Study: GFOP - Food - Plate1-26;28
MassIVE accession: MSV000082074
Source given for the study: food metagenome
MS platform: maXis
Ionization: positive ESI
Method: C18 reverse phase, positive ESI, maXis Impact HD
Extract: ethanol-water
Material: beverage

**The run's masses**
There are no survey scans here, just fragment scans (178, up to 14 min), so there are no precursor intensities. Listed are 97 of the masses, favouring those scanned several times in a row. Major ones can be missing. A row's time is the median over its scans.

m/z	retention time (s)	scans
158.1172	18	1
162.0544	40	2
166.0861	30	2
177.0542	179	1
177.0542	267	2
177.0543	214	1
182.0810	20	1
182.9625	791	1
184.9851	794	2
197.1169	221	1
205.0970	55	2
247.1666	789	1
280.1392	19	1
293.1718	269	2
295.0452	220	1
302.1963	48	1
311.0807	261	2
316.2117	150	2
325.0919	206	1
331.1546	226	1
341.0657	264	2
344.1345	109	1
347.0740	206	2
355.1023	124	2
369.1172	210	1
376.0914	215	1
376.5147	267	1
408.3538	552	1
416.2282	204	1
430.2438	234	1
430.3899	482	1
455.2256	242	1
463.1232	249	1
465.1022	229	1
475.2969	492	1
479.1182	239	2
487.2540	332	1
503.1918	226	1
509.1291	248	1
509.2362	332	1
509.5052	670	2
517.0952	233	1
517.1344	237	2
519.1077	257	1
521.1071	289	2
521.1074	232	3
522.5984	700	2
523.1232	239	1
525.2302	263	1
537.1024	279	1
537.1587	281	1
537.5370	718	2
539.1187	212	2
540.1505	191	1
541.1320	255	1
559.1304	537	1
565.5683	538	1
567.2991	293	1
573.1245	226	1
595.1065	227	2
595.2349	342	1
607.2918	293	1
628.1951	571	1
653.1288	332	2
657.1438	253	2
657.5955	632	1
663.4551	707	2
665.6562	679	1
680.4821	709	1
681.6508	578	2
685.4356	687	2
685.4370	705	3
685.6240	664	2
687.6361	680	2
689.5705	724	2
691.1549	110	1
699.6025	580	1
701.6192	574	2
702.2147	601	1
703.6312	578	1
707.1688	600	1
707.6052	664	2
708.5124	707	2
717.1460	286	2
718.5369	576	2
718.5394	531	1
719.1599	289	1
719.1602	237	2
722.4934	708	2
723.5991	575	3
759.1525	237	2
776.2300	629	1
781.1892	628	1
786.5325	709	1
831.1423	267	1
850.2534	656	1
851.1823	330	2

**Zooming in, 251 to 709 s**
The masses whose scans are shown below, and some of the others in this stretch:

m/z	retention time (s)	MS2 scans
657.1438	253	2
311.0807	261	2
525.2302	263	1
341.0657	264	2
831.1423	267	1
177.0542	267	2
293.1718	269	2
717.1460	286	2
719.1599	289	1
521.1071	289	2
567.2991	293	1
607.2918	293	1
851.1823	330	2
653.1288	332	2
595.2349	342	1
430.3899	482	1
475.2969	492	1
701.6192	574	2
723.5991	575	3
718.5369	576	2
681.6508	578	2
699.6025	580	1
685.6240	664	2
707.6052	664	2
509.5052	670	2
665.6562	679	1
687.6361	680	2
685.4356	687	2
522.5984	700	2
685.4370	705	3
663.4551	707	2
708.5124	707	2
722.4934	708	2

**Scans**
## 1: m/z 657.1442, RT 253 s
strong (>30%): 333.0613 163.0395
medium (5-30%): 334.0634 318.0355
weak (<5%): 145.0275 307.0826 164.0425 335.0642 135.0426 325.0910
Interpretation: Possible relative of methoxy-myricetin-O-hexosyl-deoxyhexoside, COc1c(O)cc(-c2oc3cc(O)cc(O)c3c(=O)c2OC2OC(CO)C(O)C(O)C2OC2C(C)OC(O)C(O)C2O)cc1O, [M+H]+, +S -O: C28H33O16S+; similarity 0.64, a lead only.

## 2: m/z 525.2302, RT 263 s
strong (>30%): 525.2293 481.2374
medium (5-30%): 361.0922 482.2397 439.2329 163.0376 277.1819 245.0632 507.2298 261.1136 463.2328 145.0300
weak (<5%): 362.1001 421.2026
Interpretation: Ion formula probably C24H38NaO11+. (p = 0.76).
Peak formulas, by exact mass:
  525.2293: C24H38NaO11+ (precursor)
  481.2374: C23H38NaO9+ (loss of CO2)
  463.2328: C23H36NaO8+ (loss of CH2O3)
  421.2026: C17H34NaO10+ (loss of C7H4O)
  261.1136: C15H17O4+
  245.0632: C8H14NaO7+
  163.0376: C9H7O3+

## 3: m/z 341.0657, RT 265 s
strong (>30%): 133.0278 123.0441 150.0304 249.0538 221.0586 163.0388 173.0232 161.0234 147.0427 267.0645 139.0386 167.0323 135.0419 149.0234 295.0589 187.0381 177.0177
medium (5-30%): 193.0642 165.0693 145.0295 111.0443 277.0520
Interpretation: Ion C18H13O7+, likely [M+H]+ of C18H12O7; structure open. (p = 0.94).
Peak formulas, by exact mass:
  295.0589: C17H11O5+ (loss of CH2O2)
  267.0645: C16H11O4+ (loss of C2H2O3)
  249.0538: C16H9O3+ (loss of C2H4O4)
  221.0586: C15H9O2+ (loss of C3H4O5)
  193.0642: C14H9O+ (loss of C4H4O6)
  187.0381: C11H7O3+ (loss of C7H6O4)
  177.0177: C9H5O4+ (loss of C9H8O3)
  165.0693: C13H9+ (loss of C5H4O7)
  163.0388: C9H7O3+ (loss of C9H6O4)
  161.0234: C9H5O3+ (loss of C9H8O4)
  150.0304: C8H6O3+•
  149.0234: C8H5O3+ (loss of C10H8O4)
  147.0427: C9H7O2+ (loss of C9H6O5)
  139.0386: C7H7O3+
  133.0278: C8H5O2+
  123.0441: C7H7O2+
  111.0443: C6H7O2+
Candidates for C18H12O7 [M+H]+, with the chance of each:
  O=C1OC(=Cc2ccc(O)c(O)c2)C(O)=C(c2ccc(O)cc2)C1=O (0.41)
  O=C(O)C=Cc1ccc2c(c1)OC(=Cc1ccc(O)c(O)c1)C(=O)O2 (in silico) (0.03)
  something else (0.56)

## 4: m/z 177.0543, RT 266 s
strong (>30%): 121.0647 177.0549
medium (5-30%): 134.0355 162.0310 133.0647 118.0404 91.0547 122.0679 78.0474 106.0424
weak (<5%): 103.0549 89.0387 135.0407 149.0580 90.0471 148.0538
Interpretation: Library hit: herniarin; C10H8O3; [M+H]+; c1(OC)ccc2ccc(=O)oc2c1. (Phenylpropanoids and polyketides / Coumarins and derivatives).
Peak formulas, by exact mass:
  177.0549: C10H9O3+ (precursor)
  162.0310: C9H6O3+•
  134.0355: C8H6O2+•
  133.0647: C9H9O+ (loss of CO2)
  121.0647: C8H9O+ (loss of C2O2)
  118.0404: C8H6O+•
  103.0549: C8H7+ (loss of C2H2O3)
  91.0547: C7H7+ (loss of C3H2O3)
  89.0387: C7H5+ (loss of C3H4O3)

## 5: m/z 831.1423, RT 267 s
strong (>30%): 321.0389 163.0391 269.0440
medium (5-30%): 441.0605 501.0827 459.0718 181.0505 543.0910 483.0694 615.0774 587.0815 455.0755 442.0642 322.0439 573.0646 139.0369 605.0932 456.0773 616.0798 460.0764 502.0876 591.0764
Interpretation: Ion formula probably C40H31O20+. (p = 0.54).
Peak formulas, by exact mass:
  615.0774: C31H19O14+
  591.0764: C29H19O14+
  587.0815: C30H19O13+
  573.0646: C29H17O13+
  543.0910: C29H19O11+
  501.0827: C27H17O10+
  483.0694: C27H15O9+
  459.0718: C25H15O9+
  455.0755: C26H15O8+
  441.0605: C25H13O8+
  269.0440: C15H9O5+
  181.0505: C9H9O4+
  163.0391: C9H7O3+
Candidates for C40H30O20 [M+H]+, with the chance of each:
  O=C(C=Cc1cc(O)c2oc(-c3ccc(O)c(O)c3)c(C(=O)OC(C(=O)O)C(OC(=O)C=Cc3ccc(O)c(O)c3)C(=O)O)c2c1)OC(Cc1ccc(O)c(O)c1)C(=O)O (0.40)
  something else (0.60)

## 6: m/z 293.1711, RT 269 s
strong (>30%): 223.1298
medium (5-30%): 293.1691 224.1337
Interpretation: Ion formula C15H26NaO4+; adduct and structure open. (p = 0.90).
Peak formulas, by exact mass:
  293.1691: C15H26NaO4+ (precursor)
  223.1298: C11H20NaO3+ (loss of C4H6O)

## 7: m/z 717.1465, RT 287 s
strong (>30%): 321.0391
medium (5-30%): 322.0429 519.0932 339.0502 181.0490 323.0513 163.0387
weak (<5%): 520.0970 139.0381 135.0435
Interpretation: Putatively Schizotenuin A (C36H28O16, [M+H]+): O=C(C=Cc1cc(O)c2oc(-c3ccc(O)c(O)c3)c(C(=O)OC(Cc3ccc(O)c(O)c3)C(=O)O)c2c1)OC(Cc1ccc(O)c(O)c1)C(=O)O. Class: 2-arylbenzofuran flavonoids.
Peak formulas, by exact mass:
  519.0932: C27H19O11+ (loss of C9H10O5)
  339.0502: C18H11O7+
  181.0490: C9H9O4+
  163.0387: C9H7O3+
  139.0381: C7H7O3+

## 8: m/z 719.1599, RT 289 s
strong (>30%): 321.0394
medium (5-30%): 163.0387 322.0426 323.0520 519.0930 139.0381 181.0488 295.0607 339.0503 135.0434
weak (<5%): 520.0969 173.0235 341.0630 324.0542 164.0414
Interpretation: Tentatively Salvianolic acid B, O=C(C=Cc1ccc(O)c2c1C(C(=O)OC(Cc1ccc(O)c(O)c1)C(=O)O)C(c1ccc(O)c(O)c1)O2)OC(Cc1ccc(O)c(O)c1)C(=O)O or a related isomer (C36H30O16, [M+H]+). (p = 0.58). Class: 2-arylbenzofuran flavonoids.
Peak formulas, by exact mass:
  519.0930: C27H19O11+
  339.0503: C18H11O7+
  295.0607: C17H11O5+
  181.0488: C9H9O4+
  163.0387: C9H7O3+
  139.0381: C7H7O3+
  135.0434: C8H7O2+
Candidates for C36H30O16 [M+H]+, with the chance of each:
  Salvianolic acid B, O=C(C=Cc1ccc(O)c2c1C(C(=O)OC(Cc1ccc(O)c(O)c1)C(=O)O)C(c1ccc(O)c(O)c1)O2)OC(Cc1ccc(O)c(O)c1)C(=O)O (0.17)
  O=C(C=Cc1ccc2c(c1)OC(C(=O)OC(Cc1ccc(O)c(O)c1)C(=O)O)C(c1ccc(O)c(O)c1)O2)OC(Cc1ccc(O)c(O)c1)C(=O)O (0.10)
  O=C(C=Cc1cc(O)c2c(c1)C(C(=O)OC(Cc1ccc(O)c(O)c1)C(=O)O)C(c1ccc(O)c(O)c1)O2)OC(Cc1ccc(O)c(O)c1)C(=O)O (0.07)
  something else (0.66)

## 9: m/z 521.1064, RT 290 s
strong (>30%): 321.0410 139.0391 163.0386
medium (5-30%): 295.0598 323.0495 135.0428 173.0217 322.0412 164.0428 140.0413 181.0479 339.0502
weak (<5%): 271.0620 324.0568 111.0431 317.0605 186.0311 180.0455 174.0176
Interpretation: Ion C27H21O11+, likely [M+H]+ of C27H20O11; structure open. (p = 0.95).
Peak formulas, by exact mass:
  339.0502: C18H11O7+ (loss of C9H10O4)
  295.0598: C17H11O5+
  163.0386: C9H7O3+
  139.0391: C7H7O3+
  135.0428: C8H7O2+
  111.0431: C6H7O2+

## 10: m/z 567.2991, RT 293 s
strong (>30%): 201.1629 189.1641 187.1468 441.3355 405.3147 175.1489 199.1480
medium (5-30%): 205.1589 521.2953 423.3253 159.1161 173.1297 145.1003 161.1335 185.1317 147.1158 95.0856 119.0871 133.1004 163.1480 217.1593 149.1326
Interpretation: Ion C30H47O8S+, likely [M+H]+ of C30H46O8S; structure open. (p = 0.70).
Peak formulas, by exact mass:
  521.2953: C29H45O6S+ (loss of CH2O2)
  441.3355: C29H45O3+ (loss of CH2O5S)
  423.3253: C29H43O2+ (loss of CH4O6S)
  405.3147: C29H41O+
  217.1593: C15H21O+
  205.1589: C14H21O+
  201.1629: C15H21+
  199.1480: C15H19+
  189.1641: C14H21+
  187.1468: C14H19+
  185.1317: C14H17+
  175.1489: C13H19+
  163.1480: C12H19+
  161.1335: C12H17+
  159.1161: C12H15+
  149.1326: C11H17+
  147.1158: C11H15+
  145.1003: C11H13+
  133.1004: C10H13+
  95.0856: C7H11+

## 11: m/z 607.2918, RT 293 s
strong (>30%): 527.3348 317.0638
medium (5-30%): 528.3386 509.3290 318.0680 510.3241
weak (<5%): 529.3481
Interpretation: Ion formula probably C30H48NaO9S+. (p = 0.68).
Peak formulas, by exact mass:
  527.3348: C30H48NaO6+ (loss of SO3)

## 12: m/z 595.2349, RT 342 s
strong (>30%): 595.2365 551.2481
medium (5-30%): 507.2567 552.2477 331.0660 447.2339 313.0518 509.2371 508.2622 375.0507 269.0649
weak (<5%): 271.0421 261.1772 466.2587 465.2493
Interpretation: Ion formula probably C27H40NaO13+. (p = 0.56).
Peak formulas, by exact mass:
  595.2365: C27H40NaO13+ (precursor)
  551.2481: C26H40NaO11+ (loss of CO2)
  466.2587: C25H38O8+•
  465.2493: C25H37O8+ (loss of C2H3NaO5)
  375.0507: C12H16NaO12+
  331.0660: C13H15O10+
  313.0518: C11H14NaO9+
  271.0421: C9H12NaO8+
  269.0649: C12H13O7+

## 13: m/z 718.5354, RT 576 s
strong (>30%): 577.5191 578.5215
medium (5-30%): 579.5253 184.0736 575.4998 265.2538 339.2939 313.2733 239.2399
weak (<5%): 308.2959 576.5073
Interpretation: Ion formula C39H77NO8P+; adduct and structure open. (p = 1.00). Class: Glycerophospholipids.
Peak formulas, by exact mass:
  577.5191: C37H69O4+ (loss of C2H8NO4P)
  576.5073: C33H71NO4P+ (loss of C6H6O4)
  575.4998: C37H67O4+
  313.2733: C19H37O3+
  308.2959: C20H38NO+
  265.2538: C18H33O+
  184.0736: C5H15NO4P+

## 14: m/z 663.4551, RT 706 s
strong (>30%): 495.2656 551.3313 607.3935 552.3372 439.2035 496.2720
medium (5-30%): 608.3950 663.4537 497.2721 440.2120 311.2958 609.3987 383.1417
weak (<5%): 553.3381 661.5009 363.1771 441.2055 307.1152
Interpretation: Neutral formula C42H63O4P ([M+H]+); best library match Tris(2,4-di-tert-butylphenyl)phosphate, SMILES CC(C)(C)c1ccc(OP(=O)(Oc2ccc(C(C)(C)C)cc2C(C)(C)C)Oc2ccc(C(C)(C)C)cc2C(C)(C)C)c(C(C)(C)C)c1.
Peak formulas, by exact mass:
  663.4537: C42H64O4P+ (precursor)
  608.3950: C38H57O4P+•
  607.3935: C38H56O4P+ (loss of C4H8)
  551.3313: C34H48O4P+ (loss of C8H16)
  495.2656: C30H40O4P+ (loss of C12H24)
  439.2035: C26H32O4P+
  383.1417: C22H24O4P+

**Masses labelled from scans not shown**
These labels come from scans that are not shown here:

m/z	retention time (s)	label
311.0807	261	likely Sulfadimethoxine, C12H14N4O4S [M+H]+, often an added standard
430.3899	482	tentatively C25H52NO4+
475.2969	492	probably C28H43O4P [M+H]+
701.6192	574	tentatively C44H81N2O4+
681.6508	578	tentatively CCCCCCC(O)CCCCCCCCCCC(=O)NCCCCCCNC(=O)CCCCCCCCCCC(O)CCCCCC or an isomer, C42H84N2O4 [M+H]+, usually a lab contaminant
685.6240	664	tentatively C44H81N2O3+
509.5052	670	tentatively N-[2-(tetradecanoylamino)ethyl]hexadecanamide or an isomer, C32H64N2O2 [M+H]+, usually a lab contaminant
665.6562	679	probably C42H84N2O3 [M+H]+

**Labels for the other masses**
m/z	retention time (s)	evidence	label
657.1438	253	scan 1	unlabelled
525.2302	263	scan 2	tentatively C24H38NaO11+
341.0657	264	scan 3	probably C18H12O7 [M+H]+
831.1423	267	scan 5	tentatively C40H31O20+
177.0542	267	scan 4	putatively herniarin, C10H8O3 [M+H]+
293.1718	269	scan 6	C15H26NaO4+
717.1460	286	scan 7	putatively Schizotenuin A, C36H28O16 [M+H]+
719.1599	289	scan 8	tentatively Salvianolic acid B or an isomer, C36H30O16 [M+H]+
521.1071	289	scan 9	probably C27H20O11 [M+H]+
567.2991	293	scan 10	probably C30H46O8S [M+H]+
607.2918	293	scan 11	tentatively C30H48NaO9S+
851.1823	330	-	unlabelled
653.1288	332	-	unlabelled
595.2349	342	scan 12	tentatively C27H40NaO13+
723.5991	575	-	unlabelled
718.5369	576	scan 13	C39H77NO8P+
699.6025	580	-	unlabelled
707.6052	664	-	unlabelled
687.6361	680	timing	probably [M+Na]+ of the molecule that gives 665.6562 (C42H84N2O3)
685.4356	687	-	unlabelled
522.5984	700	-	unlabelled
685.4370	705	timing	probably [M+Na]+ of the molecule that gives 663.4551 (putatively Tris(2,4-di-tert-butylphenyl)phosphate), usually a lab contaminant
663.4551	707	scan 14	putatively Tris(2,4-di-tert-butylphenyl)phosphate, C42H63O4P [M+H]+, usually a lab contaminant
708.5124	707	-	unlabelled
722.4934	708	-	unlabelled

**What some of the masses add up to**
- At 679 s, 2 masses probably come from one molecule, C42H84N2O3: 665.6562 [M+H]+ and 687.6361 [M+Na]+.
- At 707 s, 2 masses probably come from one molecule, putatively Tris(2,4-di-tert-butylphenyl)phosphate (C42H63O4P), usually a lab contaminant: 663.4551 [M+H]+ and 685.4370 [M+Na]+.